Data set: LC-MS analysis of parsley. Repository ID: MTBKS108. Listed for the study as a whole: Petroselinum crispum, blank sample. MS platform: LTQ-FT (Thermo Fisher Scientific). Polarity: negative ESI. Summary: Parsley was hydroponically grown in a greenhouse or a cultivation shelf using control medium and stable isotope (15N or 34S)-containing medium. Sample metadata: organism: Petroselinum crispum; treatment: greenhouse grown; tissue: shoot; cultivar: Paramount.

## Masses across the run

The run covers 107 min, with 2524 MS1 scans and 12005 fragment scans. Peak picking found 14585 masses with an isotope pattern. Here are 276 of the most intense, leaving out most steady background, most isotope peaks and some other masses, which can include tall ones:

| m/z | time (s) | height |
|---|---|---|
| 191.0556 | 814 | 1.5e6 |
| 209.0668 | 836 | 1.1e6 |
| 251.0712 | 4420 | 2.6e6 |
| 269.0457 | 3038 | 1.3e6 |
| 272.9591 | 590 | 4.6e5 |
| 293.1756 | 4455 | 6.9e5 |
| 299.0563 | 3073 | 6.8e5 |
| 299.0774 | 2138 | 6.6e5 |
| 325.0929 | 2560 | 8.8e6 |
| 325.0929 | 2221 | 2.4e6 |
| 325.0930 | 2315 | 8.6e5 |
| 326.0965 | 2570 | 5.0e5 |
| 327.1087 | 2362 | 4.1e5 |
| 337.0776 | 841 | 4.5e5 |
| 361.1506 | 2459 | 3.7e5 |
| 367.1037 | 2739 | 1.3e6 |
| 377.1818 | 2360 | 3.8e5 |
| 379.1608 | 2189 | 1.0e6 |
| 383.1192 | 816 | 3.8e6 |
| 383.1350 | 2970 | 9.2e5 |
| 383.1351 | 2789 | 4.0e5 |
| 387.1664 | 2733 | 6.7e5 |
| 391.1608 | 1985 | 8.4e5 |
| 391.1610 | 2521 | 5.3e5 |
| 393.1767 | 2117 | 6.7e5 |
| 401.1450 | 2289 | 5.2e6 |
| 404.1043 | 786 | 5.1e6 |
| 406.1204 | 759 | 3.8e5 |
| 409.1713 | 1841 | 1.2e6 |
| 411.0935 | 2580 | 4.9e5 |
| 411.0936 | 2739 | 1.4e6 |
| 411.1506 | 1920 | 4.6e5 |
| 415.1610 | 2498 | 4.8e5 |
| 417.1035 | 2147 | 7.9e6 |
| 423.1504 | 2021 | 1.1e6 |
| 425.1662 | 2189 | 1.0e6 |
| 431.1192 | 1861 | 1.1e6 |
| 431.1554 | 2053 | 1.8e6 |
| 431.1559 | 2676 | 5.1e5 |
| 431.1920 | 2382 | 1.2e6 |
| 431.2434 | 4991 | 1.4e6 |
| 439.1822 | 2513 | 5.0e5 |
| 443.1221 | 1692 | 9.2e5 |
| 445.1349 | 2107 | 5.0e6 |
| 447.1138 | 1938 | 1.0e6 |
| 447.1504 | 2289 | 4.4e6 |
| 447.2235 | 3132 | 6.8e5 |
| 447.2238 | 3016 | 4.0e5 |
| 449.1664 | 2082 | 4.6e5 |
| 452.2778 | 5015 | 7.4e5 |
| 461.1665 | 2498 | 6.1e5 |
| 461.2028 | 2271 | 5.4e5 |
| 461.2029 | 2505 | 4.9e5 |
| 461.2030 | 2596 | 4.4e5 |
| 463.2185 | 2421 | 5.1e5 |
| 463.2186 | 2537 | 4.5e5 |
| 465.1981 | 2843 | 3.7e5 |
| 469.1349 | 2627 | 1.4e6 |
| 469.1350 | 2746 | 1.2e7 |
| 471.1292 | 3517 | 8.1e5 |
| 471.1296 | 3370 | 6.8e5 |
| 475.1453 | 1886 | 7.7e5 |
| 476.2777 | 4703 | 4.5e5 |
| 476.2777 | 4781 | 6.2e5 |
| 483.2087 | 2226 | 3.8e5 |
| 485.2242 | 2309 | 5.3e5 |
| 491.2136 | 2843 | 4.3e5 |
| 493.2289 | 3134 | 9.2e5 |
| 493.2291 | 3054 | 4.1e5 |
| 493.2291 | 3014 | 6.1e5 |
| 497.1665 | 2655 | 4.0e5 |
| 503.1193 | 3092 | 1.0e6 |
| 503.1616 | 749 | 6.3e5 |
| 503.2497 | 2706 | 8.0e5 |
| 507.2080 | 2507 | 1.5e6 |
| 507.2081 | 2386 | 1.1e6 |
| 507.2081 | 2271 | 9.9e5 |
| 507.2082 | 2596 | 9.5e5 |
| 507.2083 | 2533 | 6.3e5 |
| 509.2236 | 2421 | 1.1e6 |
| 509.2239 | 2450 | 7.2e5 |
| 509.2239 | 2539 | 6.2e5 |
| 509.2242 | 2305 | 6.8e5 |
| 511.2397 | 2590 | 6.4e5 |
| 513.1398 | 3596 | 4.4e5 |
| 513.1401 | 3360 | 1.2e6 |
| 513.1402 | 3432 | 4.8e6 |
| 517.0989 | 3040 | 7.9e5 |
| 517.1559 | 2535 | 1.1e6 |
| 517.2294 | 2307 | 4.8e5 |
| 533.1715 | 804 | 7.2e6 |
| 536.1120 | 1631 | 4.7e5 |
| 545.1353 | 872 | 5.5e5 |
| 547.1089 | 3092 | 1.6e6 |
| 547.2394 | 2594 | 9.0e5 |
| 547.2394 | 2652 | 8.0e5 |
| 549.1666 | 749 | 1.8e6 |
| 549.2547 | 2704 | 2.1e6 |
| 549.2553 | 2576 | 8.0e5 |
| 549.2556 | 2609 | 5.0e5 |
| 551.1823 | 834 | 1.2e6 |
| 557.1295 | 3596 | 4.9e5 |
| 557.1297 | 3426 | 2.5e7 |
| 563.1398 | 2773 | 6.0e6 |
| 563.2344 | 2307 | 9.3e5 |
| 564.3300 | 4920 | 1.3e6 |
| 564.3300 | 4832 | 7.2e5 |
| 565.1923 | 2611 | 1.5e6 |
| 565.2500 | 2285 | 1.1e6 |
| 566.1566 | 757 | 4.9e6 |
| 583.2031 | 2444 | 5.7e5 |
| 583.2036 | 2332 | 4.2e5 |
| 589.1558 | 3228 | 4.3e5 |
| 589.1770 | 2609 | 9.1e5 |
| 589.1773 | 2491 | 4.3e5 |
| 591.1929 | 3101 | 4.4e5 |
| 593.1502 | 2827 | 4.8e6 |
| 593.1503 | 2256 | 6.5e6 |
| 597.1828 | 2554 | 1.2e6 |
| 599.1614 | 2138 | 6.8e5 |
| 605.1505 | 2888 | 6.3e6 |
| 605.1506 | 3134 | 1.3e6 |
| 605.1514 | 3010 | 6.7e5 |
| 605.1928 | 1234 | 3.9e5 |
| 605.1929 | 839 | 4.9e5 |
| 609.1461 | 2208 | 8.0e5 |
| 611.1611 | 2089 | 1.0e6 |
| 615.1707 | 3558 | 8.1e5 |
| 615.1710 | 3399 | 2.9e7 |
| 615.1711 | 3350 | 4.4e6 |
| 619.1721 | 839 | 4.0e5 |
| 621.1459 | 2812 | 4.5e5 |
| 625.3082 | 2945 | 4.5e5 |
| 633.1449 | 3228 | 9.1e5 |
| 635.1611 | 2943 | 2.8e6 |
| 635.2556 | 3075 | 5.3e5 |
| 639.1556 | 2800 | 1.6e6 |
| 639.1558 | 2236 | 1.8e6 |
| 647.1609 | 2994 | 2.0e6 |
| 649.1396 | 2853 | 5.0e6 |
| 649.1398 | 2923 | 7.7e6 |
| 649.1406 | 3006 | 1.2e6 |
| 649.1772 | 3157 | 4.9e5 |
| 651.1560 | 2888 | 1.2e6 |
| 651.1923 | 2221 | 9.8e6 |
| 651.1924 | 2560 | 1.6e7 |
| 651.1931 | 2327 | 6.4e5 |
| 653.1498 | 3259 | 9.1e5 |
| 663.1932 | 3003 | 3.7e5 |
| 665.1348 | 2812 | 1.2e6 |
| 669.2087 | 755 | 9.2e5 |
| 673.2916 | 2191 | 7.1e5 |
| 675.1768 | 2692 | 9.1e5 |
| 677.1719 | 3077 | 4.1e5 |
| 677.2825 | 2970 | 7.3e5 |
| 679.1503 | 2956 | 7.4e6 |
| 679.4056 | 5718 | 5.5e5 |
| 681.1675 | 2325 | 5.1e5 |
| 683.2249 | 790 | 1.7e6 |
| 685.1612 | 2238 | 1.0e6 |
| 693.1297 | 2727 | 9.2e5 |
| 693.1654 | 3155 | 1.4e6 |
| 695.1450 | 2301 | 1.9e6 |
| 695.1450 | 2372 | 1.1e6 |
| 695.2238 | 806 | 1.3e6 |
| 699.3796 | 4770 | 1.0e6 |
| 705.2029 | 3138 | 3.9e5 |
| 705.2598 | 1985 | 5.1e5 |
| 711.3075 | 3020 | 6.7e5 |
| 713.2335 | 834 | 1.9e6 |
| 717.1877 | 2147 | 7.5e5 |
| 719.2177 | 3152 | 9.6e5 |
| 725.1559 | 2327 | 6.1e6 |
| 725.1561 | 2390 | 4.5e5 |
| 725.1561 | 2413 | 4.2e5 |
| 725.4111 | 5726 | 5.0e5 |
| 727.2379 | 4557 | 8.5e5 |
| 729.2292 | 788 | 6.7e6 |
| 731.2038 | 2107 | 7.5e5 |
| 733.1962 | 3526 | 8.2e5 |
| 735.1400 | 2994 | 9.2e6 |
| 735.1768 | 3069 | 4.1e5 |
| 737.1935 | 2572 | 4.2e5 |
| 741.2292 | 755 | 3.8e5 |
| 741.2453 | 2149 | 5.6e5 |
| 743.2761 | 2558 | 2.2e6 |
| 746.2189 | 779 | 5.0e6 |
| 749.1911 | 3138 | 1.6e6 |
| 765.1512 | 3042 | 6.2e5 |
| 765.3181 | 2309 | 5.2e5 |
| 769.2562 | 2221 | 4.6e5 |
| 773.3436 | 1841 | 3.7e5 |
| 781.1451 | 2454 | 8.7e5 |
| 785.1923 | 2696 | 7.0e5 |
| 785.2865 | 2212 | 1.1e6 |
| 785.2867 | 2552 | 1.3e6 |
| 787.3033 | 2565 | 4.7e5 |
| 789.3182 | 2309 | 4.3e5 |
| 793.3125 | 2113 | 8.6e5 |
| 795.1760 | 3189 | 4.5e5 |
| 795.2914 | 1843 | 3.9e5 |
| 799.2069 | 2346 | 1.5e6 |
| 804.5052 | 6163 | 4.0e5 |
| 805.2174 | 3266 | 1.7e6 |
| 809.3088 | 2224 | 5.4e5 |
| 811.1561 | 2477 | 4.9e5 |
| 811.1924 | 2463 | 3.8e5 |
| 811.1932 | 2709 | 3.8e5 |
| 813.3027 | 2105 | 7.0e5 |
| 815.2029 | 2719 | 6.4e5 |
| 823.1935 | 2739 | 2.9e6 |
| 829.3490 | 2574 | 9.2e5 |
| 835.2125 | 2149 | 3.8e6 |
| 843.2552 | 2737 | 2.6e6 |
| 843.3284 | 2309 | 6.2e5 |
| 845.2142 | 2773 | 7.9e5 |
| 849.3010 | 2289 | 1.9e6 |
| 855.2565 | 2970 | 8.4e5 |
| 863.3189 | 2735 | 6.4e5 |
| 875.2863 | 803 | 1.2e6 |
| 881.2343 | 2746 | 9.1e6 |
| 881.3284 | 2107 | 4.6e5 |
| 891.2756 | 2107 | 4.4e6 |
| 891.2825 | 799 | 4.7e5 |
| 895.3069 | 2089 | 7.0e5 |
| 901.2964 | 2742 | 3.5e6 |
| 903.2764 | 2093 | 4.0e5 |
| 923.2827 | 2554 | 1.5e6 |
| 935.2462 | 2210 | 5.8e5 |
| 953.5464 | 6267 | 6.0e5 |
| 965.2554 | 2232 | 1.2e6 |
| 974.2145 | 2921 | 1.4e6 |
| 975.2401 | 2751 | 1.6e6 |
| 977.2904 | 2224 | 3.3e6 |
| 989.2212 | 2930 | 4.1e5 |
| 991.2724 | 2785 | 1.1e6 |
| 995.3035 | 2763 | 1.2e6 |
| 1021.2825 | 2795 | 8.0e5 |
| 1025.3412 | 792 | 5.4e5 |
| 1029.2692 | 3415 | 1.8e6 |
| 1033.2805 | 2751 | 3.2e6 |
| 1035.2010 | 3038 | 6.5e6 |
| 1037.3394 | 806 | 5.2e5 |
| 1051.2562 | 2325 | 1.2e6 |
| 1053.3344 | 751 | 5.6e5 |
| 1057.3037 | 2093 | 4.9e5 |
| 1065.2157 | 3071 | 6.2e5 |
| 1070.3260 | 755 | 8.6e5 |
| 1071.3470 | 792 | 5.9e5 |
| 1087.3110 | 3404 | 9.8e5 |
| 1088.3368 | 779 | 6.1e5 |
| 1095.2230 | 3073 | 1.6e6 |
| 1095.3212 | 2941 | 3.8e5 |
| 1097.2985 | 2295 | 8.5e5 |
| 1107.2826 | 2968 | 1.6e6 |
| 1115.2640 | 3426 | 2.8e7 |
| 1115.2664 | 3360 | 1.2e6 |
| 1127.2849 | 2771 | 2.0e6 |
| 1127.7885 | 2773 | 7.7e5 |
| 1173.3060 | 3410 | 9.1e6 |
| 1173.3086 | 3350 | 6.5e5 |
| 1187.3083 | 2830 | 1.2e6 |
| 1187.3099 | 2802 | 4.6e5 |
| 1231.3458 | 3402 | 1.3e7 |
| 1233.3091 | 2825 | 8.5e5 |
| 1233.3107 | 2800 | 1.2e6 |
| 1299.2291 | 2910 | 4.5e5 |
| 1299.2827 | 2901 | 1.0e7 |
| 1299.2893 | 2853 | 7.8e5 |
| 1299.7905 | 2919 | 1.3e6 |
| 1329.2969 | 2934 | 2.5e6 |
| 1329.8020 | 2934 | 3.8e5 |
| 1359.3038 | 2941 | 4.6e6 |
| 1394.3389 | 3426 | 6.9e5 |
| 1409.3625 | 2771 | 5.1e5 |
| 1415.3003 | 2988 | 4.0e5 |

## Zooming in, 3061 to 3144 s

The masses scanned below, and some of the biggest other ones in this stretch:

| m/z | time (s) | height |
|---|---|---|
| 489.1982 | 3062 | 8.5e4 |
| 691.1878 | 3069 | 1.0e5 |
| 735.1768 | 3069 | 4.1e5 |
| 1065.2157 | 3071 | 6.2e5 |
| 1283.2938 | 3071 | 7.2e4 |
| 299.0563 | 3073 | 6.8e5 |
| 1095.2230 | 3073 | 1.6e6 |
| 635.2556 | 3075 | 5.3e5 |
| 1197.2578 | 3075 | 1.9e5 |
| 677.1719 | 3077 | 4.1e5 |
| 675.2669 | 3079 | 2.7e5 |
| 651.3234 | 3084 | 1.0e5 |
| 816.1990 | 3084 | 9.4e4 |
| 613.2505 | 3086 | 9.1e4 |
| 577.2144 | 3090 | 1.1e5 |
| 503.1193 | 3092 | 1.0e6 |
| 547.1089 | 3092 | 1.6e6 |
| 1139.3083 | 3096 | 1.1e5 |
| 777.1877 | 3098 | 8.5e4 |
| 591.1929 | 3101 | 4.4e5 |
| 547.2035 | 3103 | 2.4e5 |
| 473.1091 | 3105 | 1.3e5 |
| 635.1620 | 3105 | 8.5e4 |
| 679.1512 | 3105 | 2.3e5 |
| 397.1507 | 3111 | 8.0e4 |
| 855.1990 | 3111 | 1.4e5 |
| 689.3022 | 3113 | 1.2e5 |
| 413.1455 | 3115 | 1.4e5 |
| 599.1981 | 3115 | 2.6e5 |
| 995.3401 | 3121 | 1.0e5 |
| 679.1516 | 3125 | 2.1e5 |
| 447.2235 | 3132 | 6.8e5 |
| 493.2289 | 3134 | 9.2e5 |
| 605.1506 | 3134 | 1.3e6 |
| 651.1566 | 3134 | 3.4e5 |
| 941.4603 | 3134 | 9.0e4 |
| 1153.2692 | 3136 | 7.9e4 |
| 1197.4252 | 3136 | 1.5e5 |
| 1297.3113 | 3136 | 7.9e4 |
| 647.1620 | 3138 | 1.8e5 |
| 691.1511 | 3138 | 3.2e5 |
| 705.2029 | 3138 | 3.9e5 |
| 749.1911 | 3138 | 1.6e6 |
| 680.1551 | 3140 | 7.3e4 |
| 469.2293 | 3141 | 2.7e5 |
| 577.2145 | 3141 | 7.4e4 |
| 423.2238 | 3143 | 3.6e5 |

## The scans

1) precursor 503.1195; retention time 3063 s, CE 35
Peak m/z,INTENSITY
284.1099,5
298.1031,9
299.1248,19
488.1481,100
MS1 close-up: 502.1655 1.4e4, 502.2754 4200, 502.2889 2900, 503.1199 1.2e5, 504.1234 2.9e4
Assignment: Ion formula probably C24H23O12-. A better scan would help confirm this. Much of the strong signal is not assigned to this ion.

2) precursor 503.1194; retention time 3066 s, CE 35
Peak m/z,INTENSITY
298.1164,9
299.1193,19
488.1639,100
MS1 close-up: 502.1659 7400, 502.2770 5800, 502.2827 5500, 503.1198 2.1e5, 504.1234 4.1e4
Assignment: Ion formula probably C24H23O12-. A better scan would help confirm this. Much of the strong signal is not assigned to this ion.

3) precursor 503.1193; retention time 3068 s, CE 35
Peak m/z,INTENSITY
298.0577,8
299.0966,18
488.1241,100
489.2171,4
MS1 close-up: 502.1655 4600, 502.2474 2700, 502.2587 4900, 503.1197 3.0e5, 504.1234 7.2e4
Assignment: Ion formula probably C24H23O12-. A better scan would help confirm this. Much of the strong signal is not assigned to this ion.

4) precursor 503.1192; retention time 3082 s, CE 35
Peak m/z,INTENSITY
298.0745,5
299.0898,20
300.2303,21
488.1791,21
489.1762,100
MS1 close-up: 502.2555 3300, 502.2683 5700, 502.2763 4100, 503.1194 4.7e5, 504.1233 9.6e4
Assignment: Ion formula probably C24H23O12-. A better scan would help confirm this. Much of the strong signal is not assigned to this ion.

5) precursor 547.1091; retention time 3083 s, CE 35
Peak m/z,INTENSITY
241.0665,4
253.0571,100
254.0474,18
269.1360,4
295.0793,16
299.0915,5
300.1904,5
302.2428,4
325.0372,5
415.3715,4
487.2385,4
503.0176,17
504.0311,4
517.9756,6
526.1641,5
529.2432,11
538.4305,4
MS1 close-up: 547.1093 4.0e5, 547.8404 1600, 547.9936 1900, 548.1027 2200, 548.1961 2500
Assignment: Ion formula probably C25H23O14-.

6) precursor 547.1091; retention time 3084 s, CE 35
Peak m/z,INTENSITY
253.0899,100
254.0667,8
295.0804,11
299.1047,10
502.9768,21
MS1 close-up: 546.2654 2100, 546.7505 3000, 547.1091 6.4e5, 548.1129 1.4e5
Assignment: Ion formula probably C25H23O14-. A better scan would help confirm this. Much of the strong signal is not assigned to this ion.

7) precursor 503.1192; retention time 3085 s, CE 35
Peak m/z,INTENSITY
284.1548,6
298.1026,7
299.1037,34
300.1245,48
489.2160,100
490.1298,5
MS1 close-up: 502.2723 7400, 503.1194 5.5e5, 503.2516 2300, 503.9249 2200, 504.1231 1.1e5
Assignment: Ion formula probably C24H23O12-. A better scan would help confirm this. Much of the strong signal is not assigned to this ion.

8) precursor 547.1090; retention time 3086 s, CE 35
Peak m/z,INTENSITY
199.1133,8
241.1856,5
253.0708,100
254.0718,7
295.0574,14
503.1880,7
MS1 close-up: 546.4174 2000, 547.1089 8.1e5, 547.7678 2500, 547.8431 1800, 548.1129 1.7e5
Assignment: Ion formula probably C25H23O14-. A better scan would help confirm this.

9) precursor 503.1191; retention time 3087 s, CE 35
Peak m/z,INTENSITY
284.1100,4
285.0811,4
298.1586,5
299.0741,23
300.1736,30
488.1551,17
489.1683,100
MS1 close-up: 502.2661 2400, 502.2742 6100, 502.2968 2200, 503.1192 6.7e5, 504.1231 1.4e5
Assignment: Ion formula probably C24H23O12-. A better scan would help confirm this. Much of the strong signal is not assigned to this ion.

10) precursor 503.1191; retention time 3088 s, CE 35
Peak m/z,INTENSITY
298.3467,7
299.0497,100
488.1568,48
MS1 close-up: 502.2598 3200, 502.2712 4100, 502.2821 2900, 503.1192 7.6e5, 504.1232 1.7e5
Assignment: Ion formula probably C24H23O12-. A better scan would help confirm this. Much of the strong signal is not assigned to this ion.

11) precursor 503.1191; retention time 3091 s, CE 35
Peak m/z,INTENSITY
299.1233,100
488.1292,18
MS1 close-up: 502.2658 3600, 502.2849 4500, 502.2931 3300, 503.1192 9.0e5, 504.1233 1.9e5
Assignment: Ion formula probably C24H23O12-. A better scan would help confirm this. Much of the strong signal is not assigned to this ion.

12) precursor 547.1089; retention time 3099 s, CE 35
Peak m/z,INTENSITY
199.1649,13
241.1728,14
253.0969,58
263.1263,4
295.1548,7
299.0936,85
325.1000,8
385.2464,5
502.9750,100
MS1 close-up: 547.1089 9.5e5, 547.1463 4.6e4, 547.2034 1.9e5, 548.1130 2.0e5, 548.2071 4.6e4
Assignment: Ion formula probably C25H23O14-. A better scan would help confirm this. Much of the strong signal is not assigned to this ion.

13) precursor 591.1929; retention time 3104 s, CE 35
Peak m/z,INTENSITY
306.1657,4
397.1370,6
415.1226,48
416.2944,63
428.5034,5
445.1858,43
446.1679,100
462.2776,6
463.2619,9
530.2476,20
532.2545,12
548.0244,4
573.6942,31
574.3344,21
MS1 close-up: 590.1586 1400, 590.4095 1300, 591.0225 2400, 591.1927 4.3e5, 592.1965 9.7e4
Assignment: Fragment formulas: 445.1858 C24H29O8-, 397.1370 C15H25O12-. Ion formula probably C25H35O16-.

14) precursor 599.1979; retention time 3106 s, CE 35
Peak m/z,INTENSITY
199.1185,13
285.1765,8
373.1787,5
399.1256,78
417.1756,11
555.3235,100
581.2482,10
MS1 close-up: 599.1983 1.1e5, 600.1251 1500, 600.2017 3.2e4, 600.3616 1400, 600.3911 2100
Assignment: Ion formula probably C27H35O15-. A better scan would help confirm this. Much of the strong signal is not assigned to this ion.

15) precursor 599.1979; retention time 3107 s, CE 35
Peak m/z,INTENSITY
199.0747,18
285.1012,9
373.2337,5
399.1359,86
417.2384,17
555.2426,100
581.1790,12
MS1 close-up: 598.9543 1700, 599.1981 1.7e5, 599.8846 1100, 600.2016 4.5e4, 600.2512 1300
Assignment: Ion formula probably C27H35O15-. A better scan would help confirm this. Much of the strong signal is not assigned to this ion.

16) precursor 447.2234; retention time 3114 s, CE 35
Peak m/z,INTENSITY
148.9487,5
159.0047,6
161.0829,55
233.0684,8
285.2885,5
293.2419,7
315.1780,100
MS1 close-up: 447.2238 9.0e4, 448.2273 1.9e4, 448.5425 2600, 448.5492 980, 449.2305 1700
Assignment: Ion formula probably C21H35O10-. This ion alone may not settle the call. Much of the strong signal is not assigned to this ion.

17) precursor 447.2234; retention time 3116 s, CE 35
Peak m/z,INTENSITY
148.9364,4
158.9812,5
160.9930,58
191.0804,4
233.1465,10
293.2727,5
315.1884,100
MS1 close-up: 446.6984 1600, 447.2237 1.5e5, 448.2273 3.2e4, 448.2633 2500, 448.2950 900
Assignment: Ion formula probably C21H35O10-. This ion alone may not settle the call. Much of the strong signal is not assigned to this ion.

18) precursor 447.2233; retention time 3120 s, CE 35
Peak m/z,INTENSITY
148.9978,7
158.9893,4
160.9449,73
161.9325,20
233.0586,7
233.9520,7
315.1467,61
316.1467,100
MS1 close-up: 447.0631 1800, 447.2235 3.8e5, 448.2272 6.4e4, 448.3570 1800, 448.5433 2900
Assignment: Ion formula probably C21H35O10-. This ion alone may not settle the call. Much of the strong signal is not assigned to this ion.

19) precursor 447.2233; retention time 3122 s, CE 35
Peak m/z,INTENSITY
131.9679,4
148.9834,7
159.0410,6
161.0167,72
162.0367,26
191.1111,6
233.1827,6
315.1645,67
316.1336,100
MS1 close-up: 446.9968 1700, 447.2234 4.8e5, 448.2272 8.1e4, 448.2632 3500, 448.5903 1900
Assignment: Ion formula probably C21H35O10-. This ion alone may not settle the call.

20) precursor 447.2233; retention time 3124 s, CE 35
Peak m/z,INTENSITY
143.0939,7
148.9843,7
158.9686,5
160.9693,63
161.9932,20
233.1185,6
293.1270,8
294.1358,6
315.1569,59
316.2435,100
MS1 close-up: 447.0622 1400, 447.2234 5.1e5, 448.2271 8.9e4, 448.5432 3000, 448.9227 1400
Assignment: Ion formula probably C21H35O10-. A better scan would help confirm this. Much of the strong signal is not assigned to this ion.

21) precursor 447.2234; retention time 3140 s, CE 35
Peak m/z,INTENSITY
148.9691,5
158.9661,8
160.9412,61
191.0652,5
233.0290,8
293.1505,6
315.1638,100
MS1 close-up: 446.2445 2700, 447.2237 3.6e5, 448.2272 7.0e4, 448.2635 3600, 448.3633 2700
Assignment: Ion formula probably C21H35O10-. A better scan would help confirm this.

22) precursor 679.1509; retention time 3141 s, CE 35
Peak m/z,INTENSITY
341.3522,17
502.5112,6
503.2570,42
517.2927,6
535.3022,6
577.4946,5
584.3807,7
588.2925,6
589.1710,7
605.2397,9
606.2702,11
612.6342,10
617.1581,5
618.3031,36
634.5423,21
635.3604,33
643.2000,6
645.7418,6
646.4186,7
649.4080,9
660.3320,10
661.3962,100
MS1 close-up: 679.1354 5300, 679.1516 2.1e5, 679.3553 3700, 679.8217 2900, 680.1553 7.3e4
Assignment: Ion formula probably C30H31O18-. Much of the strong signal is not assigned to this ion.

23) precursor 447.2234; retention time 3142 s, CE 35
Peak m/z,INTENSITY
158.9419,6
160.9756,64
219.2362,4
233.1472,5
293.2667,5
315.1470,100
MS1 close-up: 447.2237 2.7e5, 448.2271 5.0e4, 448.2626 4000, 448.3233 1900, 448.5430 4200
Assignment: Ion formula probably C21H35O10-. A better scan would help confirm this.

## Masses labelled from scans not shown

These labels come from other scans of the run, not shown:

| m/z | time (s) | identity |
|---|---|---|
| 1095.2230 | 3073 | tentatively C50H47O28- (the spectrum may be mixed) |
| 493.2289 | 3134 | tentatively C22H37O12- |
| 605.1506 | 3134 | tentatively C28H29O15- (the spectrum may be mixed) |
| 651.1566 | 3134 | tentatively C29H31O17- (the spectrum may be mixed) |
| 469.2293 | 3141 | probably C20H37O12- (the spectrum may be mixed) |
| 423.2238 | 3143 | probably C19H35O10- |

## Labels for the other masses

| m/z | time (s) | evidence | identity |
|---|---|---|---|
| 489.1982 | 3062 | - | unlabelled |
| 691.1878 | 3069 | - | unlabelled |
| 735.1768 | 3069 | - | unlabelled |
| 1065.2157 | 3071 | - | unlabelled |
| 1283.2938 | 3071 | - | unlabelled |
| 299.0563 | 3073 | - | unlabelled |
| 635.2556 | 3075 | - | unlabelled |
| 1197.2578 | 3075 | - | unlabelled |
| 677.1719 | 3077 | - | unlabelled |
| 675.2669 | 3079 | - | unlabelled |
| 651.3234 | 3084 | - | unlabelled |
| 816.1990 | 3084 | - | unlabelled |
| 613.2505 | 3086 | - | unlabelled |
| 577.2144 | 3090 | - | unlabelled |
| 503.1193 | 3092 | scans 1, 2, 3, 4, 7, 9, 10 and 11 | tentatively C24H23O12- (the spectrum may be mixed) |
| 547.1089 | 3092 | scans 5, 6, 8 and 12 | tentatively C25H23O14- |
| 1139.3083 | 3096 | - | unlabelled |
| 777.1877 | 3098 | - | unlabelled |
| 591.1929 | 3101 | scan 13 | tentatively C25H35O16- |
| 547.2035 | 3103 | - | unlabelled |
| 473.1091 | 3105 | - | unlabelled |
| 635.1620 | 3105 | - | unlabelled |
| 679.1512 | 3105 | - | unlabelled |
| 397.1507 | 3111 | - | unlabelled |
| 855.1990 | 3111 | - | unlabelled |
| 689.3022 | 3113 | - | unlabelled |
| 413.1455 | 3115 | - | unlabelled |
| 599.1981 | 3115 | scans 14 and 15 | tentatively C27H35O15- (the spectrum may be mixed) |
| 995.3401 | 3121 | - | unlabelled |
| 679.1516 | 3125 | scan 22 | tentatively C30H31O18- (the spectrum may be mixed) |
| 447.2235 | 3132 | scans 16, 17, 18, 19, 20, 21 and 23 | tentatively C21H35O10- (the spectrum may be mixed) |
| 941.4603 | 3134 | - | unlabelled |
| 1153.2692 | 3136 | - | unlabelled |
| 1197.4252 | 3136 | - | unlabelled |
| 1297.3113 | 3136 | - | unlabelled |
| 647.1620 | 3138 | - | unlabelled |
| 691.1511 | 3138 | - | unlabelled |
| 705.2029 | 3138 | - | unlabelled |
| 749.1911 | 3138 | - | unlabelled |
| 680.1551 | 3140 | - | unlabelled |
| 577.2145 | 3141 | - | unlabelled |